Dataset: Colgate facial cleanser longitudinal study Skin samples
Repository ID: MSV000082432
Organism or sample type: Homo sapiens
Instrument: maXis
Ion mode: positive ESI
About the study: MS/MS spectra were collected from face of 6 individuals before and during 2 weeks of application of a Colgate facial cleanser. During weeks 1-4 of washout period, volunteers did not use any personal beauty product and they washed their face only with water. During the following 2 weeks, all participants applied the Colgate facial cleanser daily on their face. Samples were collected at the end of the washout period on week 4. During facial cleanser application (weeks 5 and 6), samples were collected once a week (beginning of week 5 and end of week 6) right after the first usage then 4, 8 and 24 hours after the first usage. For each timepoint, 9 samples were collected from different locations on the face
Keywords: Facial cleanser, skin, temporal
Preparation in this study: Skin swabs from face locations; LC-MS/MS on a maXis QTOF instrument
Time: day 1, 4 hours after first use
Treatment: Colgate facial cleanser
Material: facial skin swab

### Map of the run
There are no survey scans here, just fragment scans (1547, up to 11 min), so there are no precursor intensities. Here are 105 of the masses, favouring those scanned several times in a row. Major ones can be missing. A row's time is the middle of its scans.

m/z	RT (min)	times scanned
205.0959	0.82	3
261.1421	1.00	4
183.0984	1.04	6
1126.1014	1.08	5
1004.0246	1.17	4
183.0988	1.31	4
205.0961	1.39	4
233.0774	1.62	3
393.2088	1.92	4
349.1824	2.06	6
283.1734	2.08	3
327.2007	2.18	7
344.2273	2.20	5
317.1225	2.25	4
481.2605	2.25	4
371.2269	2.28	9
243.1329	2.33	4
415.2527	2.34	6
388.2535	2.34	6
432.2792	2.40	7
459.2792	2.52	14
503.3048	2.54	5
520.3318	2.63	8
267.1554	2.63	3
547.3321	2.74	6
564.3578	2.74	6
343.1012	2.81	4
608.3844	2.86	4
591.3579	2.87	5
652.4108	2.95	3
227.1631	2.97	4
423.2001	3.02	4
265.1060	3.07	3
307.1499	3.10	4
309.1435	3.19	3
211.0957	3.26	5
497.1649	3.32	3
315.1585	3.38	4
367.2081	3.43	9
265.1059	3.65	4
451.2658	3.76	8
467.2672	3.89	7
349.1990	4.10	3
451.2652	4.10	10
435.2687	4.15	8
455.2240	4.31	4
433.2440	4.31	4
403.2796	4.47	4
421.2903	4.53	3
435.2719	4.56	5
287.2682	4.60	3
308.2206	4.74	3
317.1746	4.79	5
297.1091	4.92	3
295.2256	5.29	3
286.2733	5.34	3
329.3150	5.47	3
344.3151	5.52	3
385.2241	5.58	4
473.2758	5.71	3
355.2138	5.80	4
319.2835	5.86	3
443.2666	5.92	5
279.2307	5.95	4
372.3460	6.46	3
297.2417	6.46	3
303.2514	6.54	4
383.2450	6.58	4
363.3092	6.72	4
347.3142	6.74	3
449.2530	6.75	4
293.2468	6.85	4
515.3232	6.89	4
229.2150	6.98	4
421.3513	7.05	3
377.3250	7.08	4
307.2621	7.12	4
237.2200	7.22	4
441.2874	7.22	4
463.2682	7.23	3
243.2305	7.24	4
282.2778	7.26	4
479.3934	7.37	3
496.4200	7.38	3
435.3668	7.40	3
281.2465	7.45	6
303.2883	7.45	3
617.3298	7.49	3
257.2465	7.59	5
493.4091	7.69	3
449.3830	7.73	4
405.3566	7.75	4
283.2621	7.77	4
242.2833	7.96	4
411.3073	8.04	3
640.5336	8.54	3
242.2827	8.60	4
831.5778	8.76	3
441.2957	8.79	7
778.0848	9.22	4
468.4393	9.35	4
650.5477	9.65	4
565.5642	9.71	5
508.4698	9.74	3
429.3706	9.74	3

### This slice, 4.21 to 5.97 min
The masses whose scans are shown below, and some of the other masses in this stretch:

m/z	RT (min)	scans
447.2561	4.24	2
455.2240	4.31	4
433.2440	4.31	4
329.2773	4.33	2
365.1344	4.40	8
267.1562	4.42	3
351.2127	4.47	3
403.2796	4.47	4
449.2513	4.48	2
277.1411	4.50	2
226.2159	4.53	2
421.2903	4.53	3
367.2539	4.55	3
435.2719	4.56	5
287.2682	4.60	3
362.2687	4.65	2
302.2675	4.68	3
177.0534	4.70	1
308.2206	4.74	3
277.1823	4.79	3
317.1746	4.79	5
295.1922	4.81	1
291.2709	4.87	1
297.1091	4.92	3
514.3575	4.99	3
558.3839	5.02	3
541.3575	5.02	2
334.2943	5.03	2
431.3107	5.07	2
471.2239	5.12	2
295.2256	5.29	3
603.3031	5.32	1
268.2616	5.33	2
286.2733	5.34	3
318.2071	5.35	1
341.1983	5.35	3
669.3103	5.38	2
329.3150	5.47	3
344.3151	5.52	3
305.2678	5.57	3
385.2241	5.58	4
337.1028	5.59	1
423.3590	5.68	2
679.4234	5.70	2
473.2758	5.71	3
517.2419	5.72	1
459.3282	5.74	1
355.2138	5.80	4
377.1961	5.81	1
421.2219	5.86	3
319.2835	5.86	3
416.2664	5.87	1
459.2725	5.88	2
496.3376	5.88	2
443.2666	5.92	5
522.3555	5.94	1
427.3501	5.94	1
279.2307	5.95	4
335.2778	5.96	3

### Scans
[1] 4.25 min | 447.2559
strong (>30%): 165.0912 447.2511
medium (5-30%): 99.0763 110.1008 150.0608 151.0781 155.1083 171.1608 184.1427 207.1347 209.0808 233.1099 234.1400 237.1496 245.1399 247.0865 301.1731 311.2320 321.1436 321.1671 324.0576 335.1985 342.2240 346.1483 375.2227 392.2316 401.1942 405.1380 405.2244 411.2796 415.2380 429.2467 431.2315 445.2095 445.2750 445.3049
Mass differences fit H2O to 429.2467, HCl to 411.2796.

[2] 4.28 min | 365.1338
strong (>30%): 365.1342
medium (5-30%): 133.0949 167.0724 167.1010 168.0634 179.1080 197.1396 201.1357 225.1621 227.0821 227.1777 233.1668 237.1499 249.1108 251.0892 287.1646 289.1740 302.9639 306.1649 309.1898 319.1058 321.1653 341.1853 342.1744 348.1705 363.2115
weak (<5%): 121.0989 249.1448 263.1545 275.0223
Best ion formula, uncertain: C20H22NaO5+. Another ion of the same compound would help confirm this.

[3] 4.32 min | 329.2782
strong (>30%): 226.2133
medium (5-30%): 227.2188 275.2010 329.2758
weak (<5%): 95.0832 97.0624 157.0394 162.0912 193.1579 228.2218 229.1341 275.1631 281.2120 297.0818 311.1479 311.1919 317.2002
Best ion formula, uncertain: C18H37N2O3+. Another ion of the same compound would help confirm this. Much of the strong signal is not assigned to this ion.

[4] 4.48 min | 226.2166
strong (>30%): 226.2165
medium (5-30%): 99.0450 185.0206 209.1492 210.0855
Best ion formula, uncertain: C14H28NO+. A better scan would help confirm this.

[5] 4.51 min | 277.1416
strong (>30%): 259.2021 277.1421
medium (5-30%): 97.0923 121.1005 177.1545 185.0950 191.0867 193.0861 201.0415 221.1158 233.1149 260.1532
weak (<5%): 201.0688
Best ion formula, uncertain: C14H22NaO4+. A better scan would help confirm this.

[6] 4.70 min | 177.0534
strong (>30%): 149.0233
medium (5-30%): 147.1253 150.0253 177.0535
Best ion formula, uncertain: C10H9O3+. Possibly formed in the source.
Peak formulas, by exact mass:
149.0233 C8H5O3+ (C2H4 lost)
177.0535 C10H9O3+ (precursor)

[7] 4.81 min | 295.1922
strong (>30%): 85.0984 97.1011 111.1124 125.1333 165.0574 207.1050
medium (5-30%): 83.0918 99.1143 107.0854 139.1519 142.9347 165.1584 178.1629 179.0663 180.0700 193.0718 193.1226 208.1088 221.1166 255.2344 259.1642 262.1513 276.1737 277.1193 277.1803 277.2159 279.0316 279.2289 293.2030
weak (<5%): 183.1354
Likely formula C14H30O4S ([M+H]+, ion C14H31O4S+). Much of the strong signal is not assigned to this ion.

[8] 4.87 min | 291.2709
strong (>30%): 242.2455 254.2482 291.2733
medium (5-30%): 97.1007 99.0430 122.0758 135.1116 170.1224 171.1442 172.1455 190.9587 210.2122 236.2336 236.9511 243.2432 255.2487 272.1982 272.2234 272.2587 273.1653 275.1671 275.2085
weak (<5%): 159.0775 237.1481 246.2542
Best ion formula, uncertain: C16H36NO3+. The selected precursor is its M+1 isotope peak.

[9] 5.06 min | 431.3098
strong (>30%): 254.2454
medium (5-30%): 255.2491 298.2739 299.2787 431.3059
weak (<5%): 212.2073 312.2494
[M+H]+ of C22H42N2O6; a weak lead is CCCCCCCCCCCCCC(=O)N(CCO)CCN(CC(=O)O)CC(=O)O or something close to it. A better scan would help confirm this.
Peak formulas, by exact mass:
254.2454 C16H32NO+
298.2739 C18H36NO2+
431.3059 C22H43N2O6+ (precursor)

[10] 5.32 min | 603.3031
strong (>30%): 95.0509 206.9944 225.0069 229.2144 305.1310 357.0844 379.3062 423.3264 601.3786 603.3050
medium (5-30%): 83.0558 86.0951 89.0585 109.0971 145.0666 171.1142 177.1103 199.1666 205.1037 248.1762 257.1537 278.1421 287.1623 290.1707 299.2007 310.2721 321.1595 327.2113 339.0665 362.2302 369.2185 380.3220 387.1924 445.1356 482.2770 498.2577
Small ions: 89.0585 C4H9O2+, 86.0951 C5H12N+.

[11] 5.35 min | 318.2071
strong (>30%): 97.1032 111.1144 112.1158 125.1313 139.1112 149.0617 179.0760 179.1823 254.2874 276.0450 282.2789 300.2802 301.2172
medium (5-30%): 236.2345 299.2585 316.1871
Best ion formula, uncertain: C16H32NO3S+. A better scan would help confirm this.

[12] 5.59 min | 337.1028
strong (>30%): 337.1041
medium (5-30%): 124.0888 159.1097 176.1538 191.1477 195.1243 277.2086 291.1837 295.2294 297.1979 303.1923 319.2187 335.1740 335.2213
Best ion formula, uncertain: C18H18NaO5+. Another ion of the same compound would help confirm this.

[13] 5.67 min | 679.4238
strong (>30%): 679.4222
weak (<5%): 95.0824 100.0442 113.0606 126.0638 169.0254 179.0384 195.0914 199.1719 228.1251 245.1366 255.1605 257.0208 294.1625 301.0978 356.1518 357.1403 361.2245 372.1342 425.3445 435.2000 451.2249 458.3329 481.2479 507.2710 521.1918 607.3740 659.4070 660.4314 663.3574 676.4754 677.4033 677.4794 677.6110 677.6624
Best ion formula, uncertain: C32H64NaO13+. Another ion of the same compound would help confirm this.

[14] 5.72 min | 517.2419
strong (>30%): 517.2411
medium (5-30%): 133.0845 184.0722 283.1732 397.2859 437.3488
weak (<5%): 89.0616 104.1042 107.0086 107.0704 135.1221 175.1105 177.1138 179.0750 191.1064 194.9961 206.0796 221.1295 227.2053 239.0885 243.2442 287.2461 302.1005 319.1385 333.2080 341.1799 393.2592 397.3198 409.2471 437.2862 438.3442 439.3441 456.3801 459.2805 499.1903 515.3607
Mass differences fit SO3 to 437.2862. Small ions: 107.0704 C4H11O3+.

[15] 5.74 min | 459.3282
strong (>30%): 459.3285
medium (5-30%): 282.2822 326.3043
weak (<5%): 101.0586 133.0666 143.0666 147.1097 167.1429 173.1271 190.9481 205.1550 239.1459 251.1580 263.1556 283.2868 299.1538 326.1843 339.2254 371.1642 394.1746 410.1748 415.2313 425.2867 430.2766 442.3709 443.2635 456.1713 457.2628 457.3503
Best ion formula, uncertain: C23H48NaO7+. Another ion of the same compound would help confirm this.

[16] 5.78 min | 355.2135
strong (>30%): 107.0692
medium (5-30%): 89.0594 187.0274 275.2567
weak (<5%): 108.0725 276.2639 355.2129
Likely 2-(2-dodecoxyethoxy)ethyl hydrogen sulfate, CCCCCCCCCCCCOCCOCCOS(=O)(=O)O or a close isomer (C16H34O6S, [M+H]+).
Peak formulas, by exact mass:
89.0594 C4H9O2+
107.0692 C4H11O3+
187.0274 C4H11O6S+
275.2567 C16H35O3+ (SO3 lost)
355.2129 C16H35O6S+ (precursor)

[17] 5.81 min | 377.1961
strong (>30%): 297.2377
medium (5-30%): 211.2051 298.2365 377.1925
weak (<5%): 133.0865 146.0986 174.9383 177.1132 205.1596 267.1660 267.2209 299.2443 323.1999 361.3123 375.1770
Appears at about the same time as scan 16, and the two masses fit one molecule, C16H34O6S, as [M+H]+ there and [M+Na]+ here. Going by this scan only: Best ion formula, uncertain: C21H29O6+. Possibly formed in the source. Much of the strong signal is not assigned to this ion.

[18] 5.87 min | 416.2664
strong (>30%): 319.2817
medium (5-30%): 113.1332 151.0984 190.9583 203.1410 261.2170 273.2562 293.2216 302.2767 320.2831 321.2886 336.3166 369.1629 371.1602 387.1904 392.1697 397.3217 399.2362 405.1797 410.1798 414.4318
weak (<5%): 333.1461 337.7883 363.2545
[M+NH4]+ of C18H38O7S; a weak lead is 2-[2-(2-dodecoxyethoxy)ethoxy]ethyl hydrogen sulfate, CCCCCCCCCCCCOCCOCCOCCOS(=O)(=O)O or something close to it. A better scan would help confirm this.
Peak formulas, by exact mass:
113.1332 C8H17+
203.1410 C14H19O+
319.2817 C18H39O4+ (H3NO3S lost)

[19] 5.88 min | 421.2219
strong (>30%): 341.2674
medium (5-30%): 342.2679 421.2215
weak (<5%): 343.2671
Elutes with scan 18, and the two masses fit one molecule, C18H38O7S, as [M+NH4]+ there and [M+Na]+ here. Likely 2-[2-(2-dodecoxyethoxy)ethoxy]ethyl hydrogen sulfate, CCCCCCCCCCCCOCCOCCOCCOS(=O)(=O)O or a close isomer (C18H38O7S, [M+Na]+).
Peak formulas, by exact mass:
341.2674 C18H38NaO4+ (SO3 lost)
421.2215 C18H38NaO7S+ (precursor)

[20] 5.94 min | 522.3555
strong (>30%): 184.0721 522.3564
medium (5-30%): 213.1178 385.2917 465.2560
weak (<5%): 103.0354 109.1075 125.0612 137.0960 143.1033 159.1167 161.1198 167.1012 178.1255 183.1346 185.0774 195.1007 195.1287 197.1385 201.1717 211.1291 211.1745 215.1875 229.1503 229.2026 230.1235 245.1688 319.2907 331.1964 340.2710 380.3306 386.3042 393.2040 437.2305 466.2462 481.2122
Best ion formula, uncertain: C26H53NO7P+.
Peak formulas, by exact mass:
159.1167 C12H15+
184.0721 C5H15NO4P+
380.3306 C20H47NO3P+
386.3042 C25H40NO2+
393.2040 C18H34O7P+
522.3564 C26H53NO7P+ (precursor)

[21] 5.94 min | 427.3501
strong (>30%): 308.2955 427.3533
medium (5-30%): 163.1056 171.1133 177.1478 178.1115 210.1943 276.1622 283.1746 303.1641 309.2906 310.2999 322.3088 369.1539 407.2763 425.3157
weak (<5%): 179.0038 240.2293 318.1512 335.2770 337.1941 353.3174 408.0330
[M+H]+ of C24H46N2O4; a weak lead is CCCCCCCCC=CCCCCCCCC(=O)NCCN(CCO)CC(=O)O or something close to it. Class: Carboxylic acids and derivatives.
Peak formulas, by exact mass:
171.1133 C8H15N2O2+
177.1478 C9H21O3+
308.2955 C20H38NO+
309.2906 C19H37N2O+
322.3088 C21H40NO+
353.3174 C21H41N2O2+ (C3H6O2 lost)
427.3533 C24H47N2O4+ (precursor)

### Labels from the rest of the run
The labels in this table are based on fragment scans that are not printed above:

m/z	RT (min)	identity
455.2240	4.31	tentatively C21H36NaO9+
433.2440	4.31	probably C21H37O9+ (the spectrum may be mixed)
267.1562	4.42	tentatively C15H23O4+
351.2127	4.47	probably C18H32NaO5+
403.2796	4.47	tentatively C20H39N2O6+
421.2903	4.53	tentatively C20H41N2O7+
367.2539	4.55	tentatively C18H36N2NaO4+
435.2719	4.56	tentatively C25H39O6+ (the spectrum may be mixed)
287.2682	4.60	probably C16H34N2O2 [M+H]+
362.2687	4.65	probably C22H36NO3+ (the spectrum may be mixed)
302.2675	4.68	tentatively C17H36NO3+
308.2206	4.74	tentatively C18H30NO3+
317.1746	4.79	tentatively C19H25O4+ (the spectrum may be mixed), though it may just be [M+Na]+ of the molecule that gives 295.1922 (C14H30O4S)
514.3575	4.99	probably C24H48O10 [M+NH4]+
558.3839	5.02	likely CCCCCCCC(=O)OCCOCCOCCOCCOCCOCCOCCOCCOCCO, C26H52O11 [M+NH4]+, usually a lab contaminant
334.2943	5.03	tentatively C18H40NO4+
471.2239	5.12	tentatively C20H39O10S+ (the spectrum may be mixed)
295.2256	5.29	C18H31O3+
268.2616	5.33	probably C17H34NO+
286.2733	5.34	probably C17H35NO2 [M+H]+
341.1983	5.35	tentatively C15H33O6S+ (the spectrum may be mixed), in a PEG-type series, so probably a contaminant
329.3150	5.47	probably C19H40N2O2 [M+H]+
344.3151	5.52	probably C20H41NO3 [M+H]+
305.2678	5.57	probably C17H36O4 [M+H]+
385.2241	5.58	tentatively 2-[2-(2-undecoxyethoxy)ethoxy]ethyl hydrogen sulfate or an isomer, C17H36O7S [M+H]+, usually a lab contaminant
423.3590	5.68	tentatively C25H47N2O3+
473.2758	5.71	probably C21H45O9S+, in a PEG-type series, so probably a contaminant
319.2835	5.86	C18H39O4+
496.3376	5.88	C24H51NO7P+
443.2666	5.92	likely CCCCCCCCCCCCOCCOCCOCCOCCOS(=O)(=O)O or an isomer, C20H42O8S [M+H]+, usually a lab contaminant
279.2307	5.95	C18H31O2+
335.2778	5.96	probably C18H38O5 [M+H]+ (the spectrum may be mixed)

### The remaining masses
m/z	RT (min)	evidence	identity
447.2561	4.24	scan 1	unknown
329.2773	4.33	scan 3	tentatively C18H37N2O3+ (the spectrum may be mixed)
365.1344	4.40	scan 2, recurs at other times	tentatively C20H22NaO5+ (perhaps background, or a peak's tail)
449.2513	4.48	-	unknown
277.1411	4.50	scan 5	tentatively C14H22NaO4+
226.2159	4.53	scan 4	tentatively C14H28NO+
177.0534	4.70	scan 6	tentatively C10H9O3+
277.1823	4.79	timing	probably [M+H-H2O]+ of the molecule that gives 295.1922 (C14H30O4S)
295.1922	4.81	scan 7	probably C14H30O4S [M+H]+ (the spectrum may be mixed)
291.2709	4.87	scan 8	perhaps an isotope peak of C16H36NO3+
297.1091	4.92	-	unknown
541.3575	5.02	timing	probably [M+H]+ of the molecule that gives 558.3839 (likely CCCCCCCC(=O)OCCOCCOCCOCCOCCOCCOCCOCCOCCO), usually a lab contaminant
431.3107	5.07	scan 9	tentatively CCCCCCCCCCCCCC(=O)N(CCO)CCN(CC(=O)O)CC(=O)O or an isomer, C22H42N2O6 [M+H]+, usually a lab contaminant
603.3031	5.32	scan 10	unknown
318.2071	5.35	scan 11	tentatively C16H32NO3S+
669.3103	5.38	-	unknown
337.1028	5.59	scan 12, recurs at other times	tentatively C18H18NaO5+ (perhaps background, or a peak's tail)
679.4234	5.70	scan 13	tentatively C32H64NaO13+
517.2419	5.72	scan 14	unknown
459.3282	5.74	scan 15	tentatively C23H48NaO7+
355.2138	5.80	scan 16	likely 2-(2-dodecoxyethoxy)ethyl hydrogen sulfate or an isomer, C16H34O6S [M+H]+, usually a lab contaminant
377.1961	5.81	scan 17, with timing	tentatively C21H29O6+ (the spectrum may be mixed), though it may just be [M+Na]+ of the molecule that gives 355.2138 (likely 2-(2-dodecoxyethoxy)ethyl hydrogen sulfate or an isomer), usually a lab contaminant
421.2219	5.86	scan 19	likely 2-[2-(2-dodecoxyethoxy)ethoxy]ethyl hydrogen sulfate or an isomer, C18H38O7S [M+Na]+, usually a lab contaminant
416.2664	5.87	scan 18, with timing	probably [M+NH4]+ of the molecule that gives 421.2219 (C18H38O7S), usually a lab contaminant
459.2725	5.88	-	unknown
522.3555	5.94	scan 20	tentatively C26H53NO7P+
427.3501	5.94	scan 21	tentatively CCCCCCCCC=CCCCCCCCC(=O)NCCN(CCO)CC(=O)O or an isomer, C24H46N2O4 [M+H]+, usually a lab contaminant

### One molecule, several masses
- At 4.81 min, 2 masses probably come from one molecule, C14H30O4S: 295.1922 [M+H]+ and 277.1823 [M+H-H2O]+.
- At 5.02 min, 2 masses probably come from one molecule, likely CCCCCCCC(=O)OCCOCCOCCOCCOCCOCCOCCOCCOCCO (C26H52O11), usually a lab contaminant: 558.3839 [M+NH4]+ and 541.3575 [M+H]+.
- At 5.86 min, 2 masses probably come from one molecule, likely 2-[2-(2-dodecoxyethoxy)ethoxy]ethyl hydrogen sulfate or an isomer (C18H38O7S), usually a lab contaminant: 421.2219 [M+Na]+ and 416.2664 [M+NH4]+.